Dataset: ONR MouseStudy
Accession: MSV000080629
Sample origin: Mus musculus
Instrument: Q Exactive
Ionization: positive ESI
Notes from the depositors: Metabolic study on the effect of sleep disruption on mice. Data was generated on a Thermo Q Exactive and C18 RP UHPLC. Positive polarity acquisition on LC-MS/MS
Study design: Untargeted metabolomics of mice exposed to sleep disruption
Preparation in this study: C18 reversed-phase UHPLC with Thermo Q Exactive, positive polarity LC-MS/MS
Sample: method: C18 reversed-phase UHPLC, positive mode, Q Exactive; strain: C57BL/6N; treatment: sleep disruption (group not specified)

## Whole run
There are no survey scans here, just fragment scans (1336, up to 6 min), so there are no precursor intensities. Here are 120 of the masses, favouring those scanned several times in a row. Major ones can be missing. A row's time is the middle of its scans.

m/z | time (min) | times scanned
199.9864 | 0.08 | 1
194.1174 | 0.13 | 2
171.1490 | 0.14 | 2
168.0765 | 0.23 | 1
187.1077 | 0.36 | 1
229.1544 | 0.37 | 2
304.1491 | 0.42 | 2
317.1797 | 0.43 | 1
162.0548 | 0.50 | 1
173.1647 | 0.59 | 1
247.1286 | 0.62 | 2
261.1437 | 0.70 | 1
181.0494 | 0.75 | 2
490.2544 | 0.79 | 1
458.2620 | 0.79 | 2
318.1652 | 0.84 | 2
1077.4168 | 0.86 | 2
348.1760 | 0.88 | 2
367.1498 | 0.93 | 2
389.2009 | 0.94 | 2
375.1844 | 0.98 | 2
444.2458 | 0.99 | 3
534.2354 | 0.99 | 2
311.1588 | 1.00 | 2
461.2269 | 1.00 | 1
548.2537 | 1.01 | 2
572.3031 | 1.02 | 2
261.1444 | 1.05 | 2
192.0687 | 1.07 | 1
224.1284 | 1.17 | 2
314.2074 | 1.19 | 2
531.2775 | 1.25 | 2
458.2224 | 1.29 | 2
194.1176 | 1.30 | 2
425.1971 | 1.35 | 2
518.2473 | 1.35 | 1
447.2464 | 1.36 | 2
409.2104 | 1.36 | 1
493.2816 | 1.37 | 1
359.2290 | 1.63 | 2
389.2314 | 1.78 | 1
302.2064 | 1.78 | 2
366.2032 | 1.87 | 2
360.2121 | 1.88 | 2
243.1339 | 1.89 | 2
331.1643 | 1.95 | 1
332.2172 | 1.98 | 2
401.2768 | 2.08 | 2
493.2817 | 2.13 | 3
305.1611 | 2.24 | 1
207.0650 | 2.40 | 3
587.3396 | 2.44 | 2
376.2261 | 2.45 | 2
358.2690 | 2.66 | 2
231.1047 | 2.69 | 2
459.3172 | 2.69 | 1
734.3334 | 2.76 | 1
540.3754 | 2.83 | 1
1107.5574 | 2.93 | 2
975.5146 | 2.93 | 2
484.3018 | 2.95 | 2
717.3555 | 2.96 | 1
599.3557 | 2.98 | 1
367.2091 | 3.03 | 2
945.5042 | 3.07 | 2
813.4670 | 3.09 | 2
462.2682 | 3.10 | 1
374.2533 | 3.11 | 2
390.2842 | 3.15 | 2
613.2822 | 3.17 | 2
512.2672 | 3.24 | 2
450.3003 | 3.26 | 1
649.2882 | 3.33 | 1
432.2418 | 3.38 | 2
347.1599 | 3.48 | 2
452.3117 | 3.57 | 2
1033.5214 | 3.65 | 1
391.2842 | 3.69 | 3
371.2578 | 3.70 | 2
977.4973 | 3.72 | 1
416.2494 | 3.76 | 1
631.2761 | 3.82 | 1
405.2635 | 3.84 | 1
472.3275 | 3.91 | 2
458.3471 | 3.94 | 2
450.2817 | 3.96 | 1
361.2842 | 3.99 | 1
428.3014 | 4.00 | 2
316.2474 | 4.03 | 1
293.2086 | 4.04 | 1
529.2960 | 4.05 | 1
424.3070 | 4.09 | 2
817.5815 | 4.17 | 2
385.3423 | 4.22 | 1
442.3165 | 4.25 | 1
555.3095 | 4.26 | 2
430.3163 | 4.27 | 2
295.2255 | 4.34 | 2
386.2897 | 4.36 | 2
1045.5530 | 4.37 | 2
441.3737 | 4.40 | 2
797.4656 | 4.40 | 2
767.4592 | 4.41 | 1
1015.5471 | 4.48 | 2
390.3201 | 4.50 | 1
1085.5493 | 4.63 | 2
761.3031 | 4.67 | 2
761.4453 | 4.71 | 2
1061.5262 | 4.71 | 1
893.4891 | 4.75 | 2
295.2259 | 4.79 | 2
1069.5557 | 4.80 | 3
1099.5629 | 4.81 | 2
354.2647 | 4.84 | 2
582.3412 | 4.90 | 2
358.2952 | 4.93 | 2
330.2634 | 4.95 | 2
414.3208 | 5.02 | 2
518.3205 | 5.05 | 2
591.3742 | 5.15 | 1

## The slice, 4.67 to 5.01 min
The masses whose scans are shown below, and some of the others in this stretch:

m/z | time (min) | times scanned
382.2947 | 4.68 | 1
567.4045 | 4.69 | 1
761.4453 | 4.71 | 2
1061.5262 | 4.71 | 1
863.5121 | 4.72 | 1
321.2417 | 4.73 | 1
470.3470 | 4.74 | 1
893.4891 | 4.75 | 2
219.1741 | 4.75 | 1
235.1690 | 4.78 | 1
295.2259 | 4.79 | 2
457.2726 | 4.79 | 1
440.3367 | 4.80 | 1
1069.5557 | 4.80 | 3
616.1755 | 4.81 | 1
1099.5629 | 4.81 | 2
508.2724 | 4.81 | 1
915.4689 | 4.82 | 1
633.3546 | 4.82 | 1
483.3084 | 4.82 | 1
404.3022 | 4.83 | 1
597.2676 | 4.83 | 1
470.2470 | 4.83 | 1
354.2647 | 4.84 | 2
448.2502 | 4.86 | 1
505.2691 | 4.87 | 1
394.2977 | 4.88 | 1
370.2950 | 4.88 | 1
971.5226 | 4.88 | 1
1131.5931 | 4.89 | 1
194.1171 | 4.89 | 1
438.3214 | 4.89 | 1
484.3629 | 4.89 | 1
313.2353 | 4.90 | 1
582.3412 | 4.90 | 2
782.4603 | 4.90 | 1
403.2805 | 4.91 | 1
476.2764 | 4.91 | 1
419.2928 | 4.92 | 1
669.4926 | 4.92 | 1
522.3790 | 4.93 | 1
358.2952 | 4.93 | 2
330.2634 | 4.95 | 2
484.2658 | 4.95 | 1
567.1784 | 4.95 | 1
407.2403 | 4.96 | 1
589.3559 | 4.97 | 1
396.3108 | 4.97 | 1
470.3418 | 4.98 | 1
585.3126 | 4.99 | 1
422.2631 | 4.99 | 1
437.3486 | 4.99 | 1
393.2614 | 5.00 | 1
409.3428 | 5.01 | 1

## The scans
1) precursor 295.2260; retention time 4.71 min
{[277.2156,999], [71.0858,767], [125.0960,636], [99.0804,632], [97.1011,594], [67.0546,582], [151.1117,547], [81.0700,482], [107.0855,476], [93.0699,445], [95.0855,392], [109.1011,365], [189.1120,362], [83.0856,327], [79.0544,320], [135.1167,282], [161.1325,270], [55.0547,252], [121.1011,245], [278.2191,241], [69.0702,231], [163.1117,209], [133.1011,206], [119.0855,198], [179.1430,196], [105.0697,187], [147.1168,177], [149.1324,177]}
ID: Ion formula C18H31O3+; adduct and structure open. Estimated probability 1.00.
Fragment ions: m/z 55.0547 C4H7+; m/z 67.0546 C5H7+; m/z 69.0702 C5H9+; m/z 71.0858 C5H11+; m/z 79.0544 C6H7+; m/z 81.0700 C6H9+; m/z 83.0856 C6H11+; m/z 93.0699 C7H9+; m/z 95.0855 C7H11+; m/z 97.1011 C7H13+; m/z 99.0804 C6H11O+; m/z 105.0697 C8H9+; m/z 107.0855 C8H11+; m/z 109.1011 C8H13+; m/z 119.0855 C9H11+; m/z 121.1011 C9H13+; m/z 125.0960 C8H13O+; m/z 133.1011 C10H13+; m/z 135.1167 C10H15+; m/z 147.1168 C11H15+; m/z 149.1324 C11H17+; m/z 151.1117 C10H15O+; m/z 161.1325 C12H17+; m/z 163.1117 C11H15O+; m/z 179.1430 C12H19O+; m/z 277.2156 C18H29O2+

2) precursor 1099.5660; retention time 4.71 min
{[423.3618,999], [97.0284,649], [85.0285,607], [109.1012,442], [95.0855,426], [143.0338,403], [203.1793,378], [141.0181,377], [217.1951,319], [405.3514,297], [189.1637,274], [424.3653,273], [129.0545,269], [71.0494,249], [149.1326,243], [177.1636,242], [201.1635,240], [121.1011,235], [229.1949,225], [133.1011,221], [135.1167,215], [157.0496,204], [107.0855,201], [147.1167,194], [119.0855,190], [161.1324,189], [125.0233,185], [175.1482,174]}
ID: Best ion formula, uncertain: C55H87O22+. Estimated probability 0.86.
Fragment ions: m/z 71.0494 C4H7O+; m/z 85.0285 C4H5O2+; m/z 95.0855 C7H11+; m/z 97.0284 C5H5O2+; m/z 107.0855 C8H11+; m/z 109.1012 C8H13+; m/z 119.0855 C9H11+; m/z 121.1011 C9H13+; m/z 125.0233 C6H5O3+; m/z 129.0545 C6H9O3+; m/z 133.1011 C10H13+; m/z 135.1167 C10H15+; m/z 141.0181 C6H5O4+; m/z 143.0338 C6H7O4+; m/z 147.1167 C11H15+; m/z 149.1326 C11H17+; m/z 157.0496 C7H9O4+; m/z 161.1324 C12H17+; m/z 175.1482 C13H19+; m/z 177.1636 C13H21+; m/z 189.1637 C14H21+; m/z 201.1635 C15H21+; m/z 203.1793 C15H23+; m/z 217.1951 C16H25+; m/z 229.1949 C17H25+; m/z 405.3514 C30H45+; m/z 423.3618 C30H47O+

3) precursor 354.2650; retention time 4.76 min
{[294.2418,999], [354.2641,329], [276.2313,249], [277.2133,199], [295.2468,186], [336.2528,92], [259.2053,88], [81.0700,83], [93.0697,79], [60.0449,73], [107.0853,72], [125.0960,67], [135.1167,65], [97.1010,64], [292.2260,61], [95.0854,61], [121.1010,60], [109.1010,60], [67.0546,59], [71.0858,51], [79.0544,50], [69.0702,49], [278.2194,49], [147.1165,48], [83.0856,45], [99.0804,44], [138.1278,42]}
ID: Ion formula C20H36NO4+; adduct and structure open. Estimated probability 1.00.
Fragment ions: m/z 60.0449 C2H6NO+; m/z 67.0546 C5H7+; m/z 69.0702 C5H9+; m/z 71.0858 C5H11+; m/z 79.0544 C6H7+; m/z 81.0700 C6H9+; m/z 83.0856 C6H11+; m/z 93.0697 C7H9+; m/z 95.0854 C7H11+; m/z 97.1010 C7H13+; m/z 99.0804 C6H11O+; m/z 107.0853 C8H11+; m/z 109.1010 C8H13+; m/z 121.1010 C9H13+; m/z 125.0960 C8H13O+; m/z 135.1167 C10H15+; m/z 138.1278 C9H16N+; m/z 147.1165 C11H15+; m/z 259.2053 C18H27O+; m/z 276.2313 C18H30NO+; m/z 292.2260 C18H30NO2+; m/z 294.2418 C18H32NO2+; m/z 336.2528 C20H34NO3+; m/z 354.2641 C20H36NO4+ precursor

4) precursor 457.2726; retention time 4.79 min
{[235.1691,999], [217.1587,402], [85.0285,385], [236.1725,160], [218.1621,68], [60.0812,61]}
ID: Low-mass fragments fit 85.0285 C4H5O2+, 60.0812 C3H10N+. Ranked ion formulas (unconfirmed): C23H41N2O5S+ 0.46. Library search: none.

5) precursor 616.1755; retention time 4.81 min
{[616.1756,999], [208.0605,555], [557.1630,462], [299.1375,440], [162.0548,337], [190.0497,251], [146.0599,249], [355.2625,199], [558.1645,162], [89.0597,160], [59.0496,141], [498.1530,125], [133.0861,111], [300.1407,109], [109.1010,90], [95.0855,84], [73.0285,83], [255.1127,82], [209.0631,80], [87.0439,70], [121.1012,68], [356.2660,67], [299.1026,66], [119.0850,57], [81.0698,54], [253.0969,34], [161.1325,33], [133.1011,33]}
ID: Low-mass fragments fit 161.1325 C12H17+, 133.1011 C10H13+, 133.0861 C6H13O3+, 121.1012 C9H13+, 119.0850 C9H11+, 109.1010 C8H13+, 95.0855 C7H11+, 89.0597 C4H9O2+, 87.0439 C4H7O2+, 81.0698 C6H9+, 73.0285 C3H5O2+, 59.0496 C3H7O+. Ranked ion formulas (unconfirmed): C28H30N3O13+ 0.09. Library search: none.

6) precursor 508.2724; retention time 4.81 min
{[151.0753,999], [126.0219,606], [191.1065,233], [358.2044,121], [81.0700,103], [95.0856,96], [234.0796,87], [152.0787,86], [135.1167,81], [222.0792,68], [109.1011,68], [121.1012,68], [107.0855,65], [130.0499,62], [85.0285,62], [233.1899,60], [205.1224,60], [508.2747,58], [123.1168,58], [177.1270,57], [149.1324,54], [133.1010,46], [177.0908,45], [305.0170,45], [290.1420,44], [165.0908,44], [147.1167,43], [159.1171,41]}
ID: C27H42NO6S+; most likely C27H41NO6S as [M+H]+. No structure assigned. Estimated probability 0.90.
Possible structures for C27H41NO6S [M+H]+ (probability): CC(=CCCC1(C)CCc2cc(O)c(C)c(C)c2O1)CCC=C(C)CCC(=O)NCCS(=O)(=O)O (in silico), p=0.21; something else, p=0.79
Fragment ions: m/z 81.0700 C6H9+; m/z 85.0285 C4H5O2+; m/z 95.0856 C7H11+; m/z 107.0855 C8H11+; m/z 109.1011 C8H13+; m/z 121.1012 C9H13+; m/z 123.1168 C9H15+; m/z 126.0219 C2H8NO3S+; m/z 130.0499 C5H8NO3+; m/z 133.1010 C10H13+; m/z 135.1167 C10H15+; m/z 147.1167 C11H15+; m/z 149.1324 C11H17+; m/z 151.0753 C9H11O2+; m/z 159.1171 C12H15+; m/z 165.0908 C10H13O2+; m/z 177.0908 C11H13O2+; m/z 177.1270 C12H17O+; m/z 191.1065 C12H15O2+; m/z 205.1224 C13H17O2+; m/z 222.0792 C8H16NO4S+; m/z 233.1899 C16H25O+; m/z 234.0796 C9H16NO4S+; m/z 290.1420 C13H24NO4S+; m/z 358.2044 C18H32NO4S+; m/z 508.2747 C27H42NO6S+ precursor

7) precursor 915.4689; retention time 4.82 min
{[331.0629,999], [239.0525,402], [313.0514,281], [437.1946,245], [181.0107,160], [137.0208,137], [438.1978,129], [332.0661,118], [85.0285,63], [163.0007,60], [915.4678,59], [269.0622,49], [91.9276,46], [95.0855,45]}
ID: C47H72NaO16+; most likely C47H72O16 as [M+Na]+. No structure assigned. Estimated probability 0.92.
Fragment ions: m/z 85.0285 C4H5O2+; m/z 95.0855 C7H11+; m/z 137.0208 C5H6NaO3+; m/z 163.0007 C6H4NaO4+; m/z 181.0107 C6H6NaO5+; m/z 239.0525 C9H12NaO6+; m/z 269.0622 C10H14NaO7+; m/z 313.0514 C11H14NaO9+; m/z 331.0629 C11H16NaO10+; m/z 438.1978 C33H26O+•; m/z 915.4678 C47H72NaO16+ precursor

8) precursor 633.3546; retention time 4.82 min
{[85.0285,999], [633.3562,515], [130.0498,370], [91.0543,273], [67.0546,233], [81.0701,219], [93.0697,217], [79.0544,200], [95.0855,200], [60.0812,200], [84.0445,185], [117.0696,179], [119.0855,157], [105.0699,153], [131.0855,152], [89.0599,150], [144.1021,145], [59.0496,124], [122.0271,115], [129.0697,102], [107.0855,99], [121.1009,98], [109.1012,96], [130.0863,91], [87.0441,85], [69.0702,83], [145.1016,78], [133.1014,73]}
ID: Low-mass fragments fit 145.1016 C11H13+, 144.1021 C7H14NO2+, 133.1014 C10H13+, 131.0855 C10H11+, 130.0863 C6H12NO2+, 130.0498 C5H8NO3+, 129.0697 C10H9+, 121.1009 C9H13+, 119.0855 C9H11+, 117.0696 C9H9+, 109.1012 C8H13+, 107.0855 C8H11+, 105.0699 C8H9+, 95.0855 C7H11+, 93.0697 C7H9+, 91.0543 C7H7+, 89.0599 C4H9O2+, 87.0441 C4H7O2+, 85.0285 C4H5O2+, 84.0445 C4H6NO+, 81.0701 C6H9+, 79.0544 C6H7+, 69.0702 C5H9+, 67.0546 C5H7+, 60.0812 C3H10N+, 59.0496 C3H7O+. No formula scored well. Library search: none.

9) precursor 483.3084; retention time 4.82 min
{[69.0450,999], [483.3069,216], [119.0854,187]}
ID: Best ion formula, uncertain: C28H44NaO5+. This scan alone may not settle the call. Much of the strong signal is not assigned to this ion.

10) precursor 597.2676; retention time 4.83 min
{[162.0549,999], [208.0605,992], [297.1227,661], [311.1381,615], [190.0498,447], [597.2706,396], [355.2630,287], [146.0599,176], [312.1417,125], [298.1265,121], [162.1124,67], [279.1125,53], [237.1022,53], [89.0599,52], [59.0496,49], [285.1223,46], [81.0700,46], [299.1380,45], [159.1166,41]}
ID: Low-mass fragments fit 162.1124 C7H16NO3+, 89.0599 C4H9O2+. No formula scored well. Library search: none.

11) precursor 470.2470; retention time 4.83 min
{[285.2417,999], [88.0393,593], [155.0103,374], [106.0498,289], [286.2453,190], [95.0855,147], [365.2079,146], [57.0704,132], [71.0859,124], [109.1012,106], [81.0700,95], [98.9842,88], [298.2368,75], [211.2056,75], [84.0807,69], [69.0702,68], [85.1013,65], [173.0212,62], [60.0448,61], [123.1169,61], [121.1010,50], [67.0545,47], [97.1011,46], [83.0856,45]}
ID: Low-mass fragments fit 123.1169 C9H15+, 121.1010 C9H13+, 109.1012 C8H13+, 106.0498 C3H8NO3+, 95.0855 C7H11+, 88.0393 C3H6NO2+, 85.1013 C6H13+, 84.0807 C5H10N+, 81.0700 C6H9+, 71.0859 C5H11+, 69.0702 C5H9+, 60.0448 C2H6NO+, 57.0704 C4H9+. No formula scored well. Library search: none.

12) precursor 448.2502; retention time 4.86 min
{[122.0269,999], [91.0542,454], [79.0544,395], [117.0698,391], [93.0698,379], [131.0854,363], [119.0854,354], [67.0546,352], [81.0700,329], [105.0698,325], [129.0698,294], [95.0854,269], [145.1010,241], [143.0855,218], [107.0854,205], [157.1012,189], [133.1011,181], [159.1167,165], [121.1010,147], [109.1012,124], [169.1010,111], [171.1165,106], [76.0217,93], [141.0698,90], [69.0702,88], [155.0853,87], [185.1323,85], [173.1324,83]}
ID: Best ion formula, uncertain: C25H38NO4S+. Estimated probability 0.53.
Fragment ions: m/z 67.0546 C5H7+; m/z 69.0702 C5H9+; m/z 76.0217 C2H6NS+; m/z 79.0544 C6H7+; m/z 81.0700 C6H9+; m/z 91.0542 C7H7+; m/z 93.0698 C7H9+; m/z 95.0854 C7H11+; m/z 105.0698 C8H9+; m/z 107.0854 C8H11+; m/z 109.1012 C8H13+; m/z 117.0698 C9H9+; m/z 119.0854 C9H11+; m/z 121.1010 C9H13+; m/z 122.0269 C3H8NO2S+; m/z 129.0698 C10H9+; m/z 131.0854 C10H11+; m/z 133.1011 C10H13+; m/z 141.0698 C11H9+; m/z 143.0855 C11H11+; m/z 145.1010 C11H13+; m/z 155.0853 C12H11+; m/z 157.1012 C12H13+; m/z 159.1167 C12H15+; m/z 169.1010 C13H13+; m/z 171.1165 C13H15+; m/z 173.1324 C13H17+; m/z 185.1323 C14H17+

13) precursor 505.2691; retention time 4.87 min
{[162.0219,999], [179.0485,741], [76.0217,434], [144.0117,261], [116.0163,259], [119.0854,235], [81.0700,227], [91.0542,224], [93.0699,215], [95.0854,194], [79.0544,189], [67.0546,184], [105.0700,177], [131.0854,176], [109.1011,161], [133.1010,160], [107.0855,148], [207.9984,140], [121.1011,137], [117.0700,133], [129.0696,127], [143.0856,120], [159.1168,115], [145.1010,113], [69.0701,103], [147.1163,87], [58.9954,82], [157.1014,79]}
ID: Best ion formula, uncertain: C27H41N2O5S+. Estimated probability 0.64.
Fragment ions: m/z 58.9954 C2H3S+; m/z 67.0546 C5H7+; m/z 69.0701 C5H9+; m/z 76.0217 C2H6NS+; m/z 79.0544 C6H7+; m/z 81.0700 C6H9+; m/z 91.0542 C7H7+; m/z 93.0699 C7H9+; m/z 95.0854 C7H11+; m/z 105.0700 C8H9+; m/z 107.0855 C8H11+; m/z 109.1011 C8H13+; m/z 116.0163 C4H6NOS+; m/z 117.0700 C9H9+; m/z 119.0854 C9H11+; m/z 121.1011 C9H13+; m/z 129.0696 C10H9+; m/z 131.0854 C10H11+; m/z 133.1010 C10H13+; m/z 143.0856 C11H11+; m/z 144.0117 C5H6NO2S+; m/z 145.1010 C11H13+; m/z 147.1163 C11H15+; m/z 157.1014 C12H13+; m/z 159.1168 C12H15+; m/z 162.0219 C5H8NO3S+

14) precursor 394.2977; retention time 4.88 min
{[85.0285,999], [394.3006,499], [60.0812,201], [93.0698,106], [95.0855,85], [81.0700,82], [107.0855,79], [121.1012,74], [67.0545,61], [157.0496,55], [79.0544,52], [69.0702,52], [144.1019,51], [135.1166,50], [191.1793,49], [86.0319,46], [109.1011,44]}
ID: Best ion formula, uncertain: C23H40NO4+. Estimated probability 0.78.
Fragment ions: m/z 60.0812 C3H10N+; m/z 67.0545 C5H7+; m/z 69.0702 C5H9+; m/z 79.0544 C6H7+; m/z 81.0700 C6H9+; m/z 85.0285 C4H5O2+; m/z 93.0698 C7H9+; m/z 95.0855 C7H11+; m/z 107.0855 C8H11+; m/z 109.1011 C8H13+; m/z 121.1012 C9H13+; m/z 135.1166 C10H15+; m/z 144.1019 C7H14NO2+; m/z 157.0496 C7H9O4+; m/z 191.1793 C14H23+

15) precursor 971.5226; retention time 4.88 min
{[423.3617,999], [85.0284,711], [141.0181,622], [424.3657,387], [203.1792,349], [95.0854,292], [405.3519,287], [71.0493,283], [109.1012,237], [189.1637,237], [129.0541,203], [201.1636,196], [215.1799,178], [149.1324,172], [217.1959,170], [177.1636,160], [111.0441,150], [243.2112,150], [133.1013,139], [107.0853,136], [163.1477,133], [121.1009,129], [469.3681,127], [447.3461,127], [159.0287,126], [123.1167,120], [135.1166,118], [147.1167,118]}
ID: Ion formula C49H79O19+; adduct and structure open. Estimated probability 0.99.
Fragment ions: m/z 71.0493 C4H7O+; m/z 85.0284 C4H5O2+; m/z 95.0854 C7H11+; m/z 107.0853 C8H11+; m/z 109.1012 C8H13+; m/z 111.0441 C6H7O2+; m/z 121.1009 C9H13+; m/z 123.1167 C9H15+; m/z 129.0541 C6H9O3+; m/z 133.1013 C10H13+; m/z 135.1166 C10H15+; m/z 141.0181 C6H5O4+; m/z 147.1167 C11H15+; m/z 149.1324 C11H17+; m/z 159.0287 C6H7O5+; m/z 163.1477 C12H19+; m/z 177.1636 C13H21+; m/z 189.1637 C14H21+; m/z 201.1636 C15H21+; m/z 203.1792 C15H23+; m/z 215.1799 C16H23+; m/z 217.1959 C16H25+; m/z 243.2112 C18H27+; m/z 405.3519 C30H45+; m/z 423.3617 C30H47O+; m/z 447.3461 C28H47O4+; m/z 469.3681 C31H49O3+

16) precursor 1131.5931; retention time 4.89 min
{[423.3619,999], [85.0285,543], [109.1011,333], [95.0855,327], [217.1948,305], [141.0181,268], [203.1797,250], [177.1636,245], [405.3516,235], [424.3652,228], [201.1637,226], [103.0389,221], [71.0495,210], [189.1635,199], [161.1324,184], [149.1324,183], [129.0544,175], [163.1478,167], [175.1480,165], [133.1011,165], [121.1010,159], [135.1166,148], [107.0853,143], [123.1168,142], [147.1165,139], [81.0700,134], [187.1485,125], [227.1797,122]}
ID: Low-mass fragments fit 163.1478 C12H19+, 161.1324 C12H17+, 149.1324 C11H17+, 147.1165 C11H15+, 135.1166 C10H15+, 133.1011 C10H13+, 123.1168 C9H15+, 121.1010 C9H13+, 109.1011 C8H13+, 107.0853 C8H11+, 103.0389 C4H7O3+, 95.0855 C7H11+, 85.0285 C4H5O2+, 81.0700 C6H9+, 71.0495 C4H7O+. No formula scored well. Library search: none.

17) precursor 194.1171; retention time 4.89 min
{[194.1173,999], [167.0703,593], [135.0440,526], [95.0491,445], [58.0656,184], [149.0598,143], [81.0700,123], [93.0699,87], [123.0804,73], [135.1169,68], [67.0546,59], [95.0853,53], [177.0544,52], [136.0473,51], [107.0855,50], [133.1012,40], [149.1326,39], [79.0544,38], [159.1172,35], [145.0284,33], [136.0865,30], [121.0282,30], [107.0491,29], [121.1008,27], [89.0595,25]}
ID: Ion formula C11H16NO2+; adduct and structure open. Estimated probability 0.97.
Fragment ions: m/z 58.0656 C3H8N+; m/z 67.0546 C5H7+; m/z 79.0544 C6H7+; m/z 81.0700 C6H9+; m/z 93.0699 C7H9+; m/z 95.0491 C6H7O+; m/z 95.0853 C7H11+; m/z 107.0491 C7H7O+; m/z 107.0855 C8H11+; m/z 121.0282 C7H5O2+; m/z 121.1008 C9H13+; m/z 123.0804 C8H11O+; m/z 133.1012 C10H13+; m/z 135.0440 C8H7O2+; m/z 135.1169 C10H15+; m/z 149.0598 C9H9O2+; m/z 194.1173 C11H16NO2+ precursor

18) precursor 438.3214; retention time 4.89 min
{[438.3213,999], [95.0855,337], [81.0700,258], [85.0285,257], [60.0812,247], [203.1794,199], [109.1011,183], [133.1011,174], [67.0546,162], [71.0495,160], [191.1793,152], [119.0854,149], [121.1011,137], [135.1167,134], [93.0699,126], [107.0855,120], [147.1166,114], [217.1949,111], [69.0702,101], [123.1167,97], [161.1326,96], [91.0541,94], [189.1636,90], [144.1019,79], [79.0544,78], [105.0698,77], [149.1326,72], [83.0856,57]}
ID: acylcarnitine; CAR 18:3;O; C25H43NO5; [M+H]+. The places of the oxygens and of any double bond are not determined.
Fragment ions: m/z 60.0812 C3H10N+; m/z 67.0546 C5H7+; m/z 69.0702 C5H9+; m/z 71.0495 C4H7O+; m/z 79.0544 C6H7+; m/z 81.0700 C6H9+; m/z 83.0856 C6H11+; m/z 85.0285 C4H5O2+; m/z 91.0541 C7H7+; m/z 93.0699 C7H9+; m/z 95.0855 C7H11+; m/z 105.0698 C8H9+; m/z 107.0855 C8H11+; m/z 109.1011 C8H13+; m/z 119.0854 C9H11+; m/z 121.1011 C9H13+; m/z 123.1167 C9H15+; m/z 133.1011 C10H13+; m/z 135.1167 C10H15+; m/z 144.1019 C7H14NO2+; m/z 147.1166 C11H15+; m/z 149.1326 C11H17+; m/z 161.1326 C12H17+; m/z 189.1636 C14H21+; m/z 191.1793 C14H23+; m/z 203.1794 C15H23+; m/z 217.1949 C16H25+; m/z 438.3213 C25H44NO5+ precursor

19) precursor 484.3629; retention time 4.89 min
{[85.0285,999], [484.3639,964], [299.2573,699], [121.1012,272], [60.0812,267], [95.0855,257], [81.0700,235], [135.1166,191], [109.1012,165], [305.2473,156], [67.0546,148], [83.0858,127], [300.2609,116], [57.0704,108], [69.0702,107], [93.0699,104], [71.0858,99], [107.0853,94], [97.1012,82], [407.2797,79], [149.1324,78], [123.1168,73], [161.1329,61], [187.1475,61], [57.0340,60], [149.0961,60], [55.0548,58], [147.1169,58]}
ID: [M+H]+ of CAR 20:2;O2, C27H49NO6 (rule-based lipid annotation). The places of the oxygens and of any double bond are not determined.
Fragment ions: m/z 55.0548 C4H7+; m/z 57.0340 C3H5O+; m/z 57.0704 C4H9+; m/z 60.0812 C3H10N+; m/z 67.0546 C5H7+; m/z 69.0702 C5H9+; m/z 71.0858 C5H11+; m/z 81.0700 C6H9+; m/z 83.0858 C6H11+; m/z 85.0285 C4H5O2+; m/z 93.0699 C7H9+; m/z 95.0855 C7H11+; m/z 97.1012 C7H13+; m/z 107.0853 C8H11+; m/z 109.1012 C8H13+; m/z 121.1012 C9H13+; m/z 123.1168 C9H15+; m/z 135.1166 C10H15+; m/z 147.1169 C11H15+; m/z 149.0961 C10H13O+; m/z 149.1324 C11H17+; m/z 161.1329 C12H17+; m/z 187.1475 C14H19+; m/z 299.2573 C18H35O3+; m/z 305.2473 C20H33O2+; m/z 407.2797 C24H39O5+; m/z 484.3639 C27H50NO6+ precursor

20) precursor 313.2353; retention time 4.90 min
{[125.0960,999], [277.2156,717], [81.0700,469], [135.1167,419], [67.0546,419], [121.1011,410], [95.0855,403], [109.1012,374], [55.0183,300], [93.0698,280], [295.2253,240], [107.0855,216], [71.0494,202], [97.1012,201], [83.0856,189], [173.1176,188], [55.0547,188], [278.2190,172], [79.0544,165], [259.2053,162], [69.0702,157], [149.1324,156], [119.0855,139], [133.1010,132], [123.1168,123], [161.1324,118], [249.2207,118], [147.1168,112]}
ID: Tentatively the lipid FA 18:2;O2 (C18H32O4, [M+H]+). Estimated probability 0.85.
Fragment ions: m/z 55.0183 C3H3O+; m/z 55.0547 C4H7+; m/z 67.0546 C5H7+; m/z 69.0702 C5H9+; m/z 71.0494 C4H7O+; m/z 79.0544 C6H7+; m/z 81.0700 C6H9+; m/z 83.0856 C6H11+; m/z 93.0698 C7H9+; m/z 95.0855 C7H11+; m/z 97.1012 C7H13+; m/z 107.0855 C8H11+; m/z 109.1012 C8H13+; m/z 119.0855 C9H11+; m/z 121.1011 C9H13+; m/z 123.1168 C9H15+; m/z 125.0960 C8H13O+; m/z 133.1010 C10H13+; m/z 135.1167 C10H15+; m/z 147.1168 C11H15+; m/z 149.1324 C11H17+; m/z 161.1324 C12H17+; m/z 173.1176 C9H17O3+; m/z 249.2207 C17H29O+; m/z 259.2053 C18H27O+; m/z 277.2156 C18H29O2+; m/z 295.2253 C18H31O3+

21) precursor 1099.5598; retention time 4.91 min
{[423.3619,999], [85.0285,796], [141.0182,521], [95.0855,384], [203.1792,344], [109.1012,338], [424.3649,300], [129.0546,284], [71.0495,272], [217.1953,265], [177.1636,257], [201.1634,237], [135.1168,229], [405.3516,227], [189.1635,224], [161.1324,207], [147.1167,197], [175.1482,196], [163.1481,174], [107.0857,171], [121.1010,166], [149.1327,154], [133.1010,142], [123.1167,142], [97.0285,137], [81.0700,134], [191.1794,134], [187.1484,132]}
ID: Best ion formula, uncertain: C55H87O22+. Estimated probability 0.86.
Fragment ions: m/z 71.0495 C4H7O+; m/z 81.0700 C6H9+; m/z 85.0285 C4H5O2+; m/z 95.0855 C7H11+; m/z 97.0285 C5H5O2+; m/z 107.0857 C8H11+; m/z 109.1012 C8H13+; m/z 121.1010 C9H13+; m/z 123.1167 C9H15+; m/z 129.0546 C6H9O3+; m/z 133.1010 C10H13+; m/z 135.1168 C10H15+; m/z 141.0182 C6H5O4+; m/z 147.1167 C11H15+; m/z 149.1327 C11H17+; m/z 161.1324 C12H17+; m/z 163.1481 C12H19+; m/z 175.1482 C13H19+; m/z 177.1636 C13H21+; m/z 187.1484 C14H19+; m/z 189.1635 C14H21+; m/z 191.1794 C14H23+; m/z 201.1634 C15H21+; m/z 203.1792 C15H23+; m/z 217.1953 C16H25+; m/z 405.3516 C30H45+; m/z 423.3619 C30H47O+

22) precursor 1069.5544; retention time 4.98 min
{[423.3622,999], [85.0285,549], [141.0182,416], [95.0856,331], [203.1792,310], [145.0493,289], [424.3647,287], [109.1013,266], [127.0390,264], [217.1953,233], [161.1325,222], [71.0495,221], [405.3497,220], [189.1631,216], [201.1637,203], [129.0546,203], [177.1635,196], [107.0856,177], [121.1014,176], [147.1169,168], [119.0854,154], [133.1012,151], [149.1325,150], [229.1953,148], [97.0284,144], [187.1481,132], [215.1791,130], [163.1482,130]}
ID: [M+H]+ of C54H84O21; probably Soyasaponin bg, CC1=C(O)C(=O)CC(OC2CC(C)(C)CC3C4=CCC5C6(C)CCC(OC7OC(C(=O)O)C(O)C(O)C7OC7OC(CO)C(O)C(O)C7OC7OC(C)C(O)C(O)C7O)C(C)(CO)C6CCC5(C)C4(C)CCC23C)O1 or a near isomer. Estimated probability 0.88.
Possible structures (probability): Soyasaponin bg, CC1=C(O)C(=O)CC(OC2CC(C)(C)CC3C4=CCC5C6(C)CCC(OC7OC(C(=O)O)C(O)C(O)C7OC7OC(CO)C(O)C(O)C7OC7OC(C)C(O)C(O)C7O)C(C)(CO)C6CCC5(C)C4(C)CCC23C)O1 as [M+H]+, p=0.21; Primulic acid, CC1OC(OC2C(OC3CCC4(C)C(CCC5(C)C4CC=C4C6CC(C)(C)CCC6(CO)C(O)CC45C)C3(C)C)OC(C(=O)O)C(OC3OC(COC4OC(CO)C(O)C(O)C4O)C(O)C(O)C3O)C2O)C(O)C(O)C1O as [M+H-2H2O]+, p=0.03; something else, p=0.76
Fragment ions: m/z 71.0495 C4H7O+; m/z 85.0285 C4H5O2+; m/z 95.0856 C7H11+; m/z 97.0284 C5H5O2+; m/z 107.0856 C8H11+; m/z 109.1013 C8H13+; m/z 119.0854 C9H11+; m/z 121.1014 C9H13+; m/z 127.0390 C6H7O3+; m/z 129.0546 C6H9O3+; m/z 133.1012 C10H13+; m/z 141.0182 C6H5O4+; m/z 145.0493 C6H9O4+; m/z 147.1169 C11H15+; m/z 149.1325 C11H17+; m/z 161.1325 C12H17+; m/z 163.1482 C12H19+; m/z 177.1635 C13H21+; m/z 187.1481 C14H19+; m/z 189.1631 C14H21+; m/z 201.1637 C15H21+; m/z 203.1792 C15H23+; m/z 215.1791 C16H23+; m/z 217.1953 C16H25+; m/z 229.1953 C17H25+; m/z 405.3497 C30H45+; m/z 423.3622 C30H47O+

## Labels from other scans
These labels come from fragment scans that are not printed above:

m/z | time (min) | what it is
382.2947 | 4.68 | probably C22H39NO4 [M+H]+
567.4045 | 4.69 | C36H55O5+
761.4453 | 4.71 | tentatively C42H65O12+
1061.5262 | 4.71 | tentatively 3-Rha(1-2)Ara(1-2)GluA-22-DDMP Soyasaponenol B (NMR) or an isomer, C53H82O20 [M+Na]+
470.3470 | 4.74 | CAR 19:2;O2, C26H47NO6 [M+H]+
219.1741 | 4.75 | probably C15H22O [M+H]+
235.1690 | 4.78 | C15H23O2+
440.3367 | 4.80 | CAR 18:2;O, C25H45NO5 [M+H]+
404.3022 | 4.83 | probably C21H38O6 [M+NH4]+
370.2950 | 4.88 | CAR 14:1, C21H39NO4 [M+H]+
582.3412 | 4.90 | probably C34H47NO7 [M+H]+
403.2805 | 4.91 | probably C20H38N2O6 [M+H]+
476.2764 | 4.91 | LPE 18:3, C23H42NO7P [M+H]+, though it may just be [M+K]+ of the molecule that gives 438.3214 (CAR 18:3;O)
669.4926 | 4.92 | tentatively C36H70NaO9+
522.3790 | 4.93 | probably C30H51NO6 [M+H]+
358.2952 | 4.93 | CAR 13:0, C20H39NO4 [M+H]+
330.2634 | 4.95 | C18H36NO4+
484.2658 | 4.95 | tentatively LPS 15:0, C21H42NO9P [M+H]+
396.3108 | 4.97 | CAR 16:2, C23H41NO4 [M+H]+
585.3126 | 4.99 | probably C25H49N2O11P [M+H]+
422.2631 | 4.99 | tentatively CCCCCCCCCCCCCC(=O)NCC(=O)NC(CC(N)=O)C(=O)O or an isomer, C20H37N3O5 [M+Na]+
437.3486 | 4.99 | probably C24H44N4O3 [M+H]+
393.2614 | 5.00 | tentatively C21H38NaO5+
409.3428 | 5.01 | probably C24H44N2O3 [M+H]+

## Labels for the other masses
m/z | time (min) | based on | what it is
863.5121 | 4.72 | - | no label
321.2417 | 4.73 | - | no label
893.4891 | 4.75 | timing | probably [M+H]+ of the molecule that gives 915.4689 (C47H72O16)
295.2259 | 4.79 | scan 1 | C18H31O3+
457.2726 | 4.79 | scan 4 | no label
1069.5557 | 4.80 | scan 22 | likely Soyasaponin bg or an isomer, C54H84O21 [M+H]+
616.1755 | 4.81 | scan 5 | no label
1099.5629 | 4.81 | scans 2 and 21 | tentatively C55H87O22+
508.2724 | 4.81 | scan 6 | probably C27H41NO6S [M+H]+
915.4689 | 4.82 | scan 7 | probably C47H72O16 [M+Na]+
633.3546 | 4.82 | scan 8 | no label
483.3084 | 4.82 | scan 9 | tentatively C28H44NaO5+ (the spectrum may be mixed)
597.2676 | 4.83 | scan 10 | no label
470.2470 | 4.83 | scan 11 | no label
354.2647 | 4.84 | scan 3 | C20H36NO4+
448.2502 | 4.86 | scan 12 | tentatively C25H38NO4S+
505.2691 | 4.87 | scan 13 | tentatively C27H41N2O5S+
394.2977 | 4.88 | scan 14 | tentatively C23H40NO4+
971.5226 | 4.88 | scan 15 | C49H79O19+
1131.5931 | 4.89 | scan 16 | no label
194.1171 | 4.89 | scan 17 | C11H16NO2+
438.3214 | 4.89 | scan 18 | CAR 18:3;O, C25H43NO5 [M+H]+
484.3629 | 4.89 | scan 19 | CAR 20:2;O2, C27H49NO6 [M+H]+
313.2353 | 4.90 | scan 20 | tentatively FA 18:2;O2, C18H32O4 [M+H]+
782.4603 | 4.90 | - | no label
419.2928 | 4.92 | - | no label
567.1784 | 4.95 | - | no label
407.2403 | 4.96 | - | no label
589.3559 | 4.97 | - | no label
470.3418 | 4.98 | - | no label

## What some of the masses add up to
- At 4.82 min, 2 masses probably come from one molecule, C47H72O16: 915.4689 [M+Na]+ and 893.4891 [M+H]+.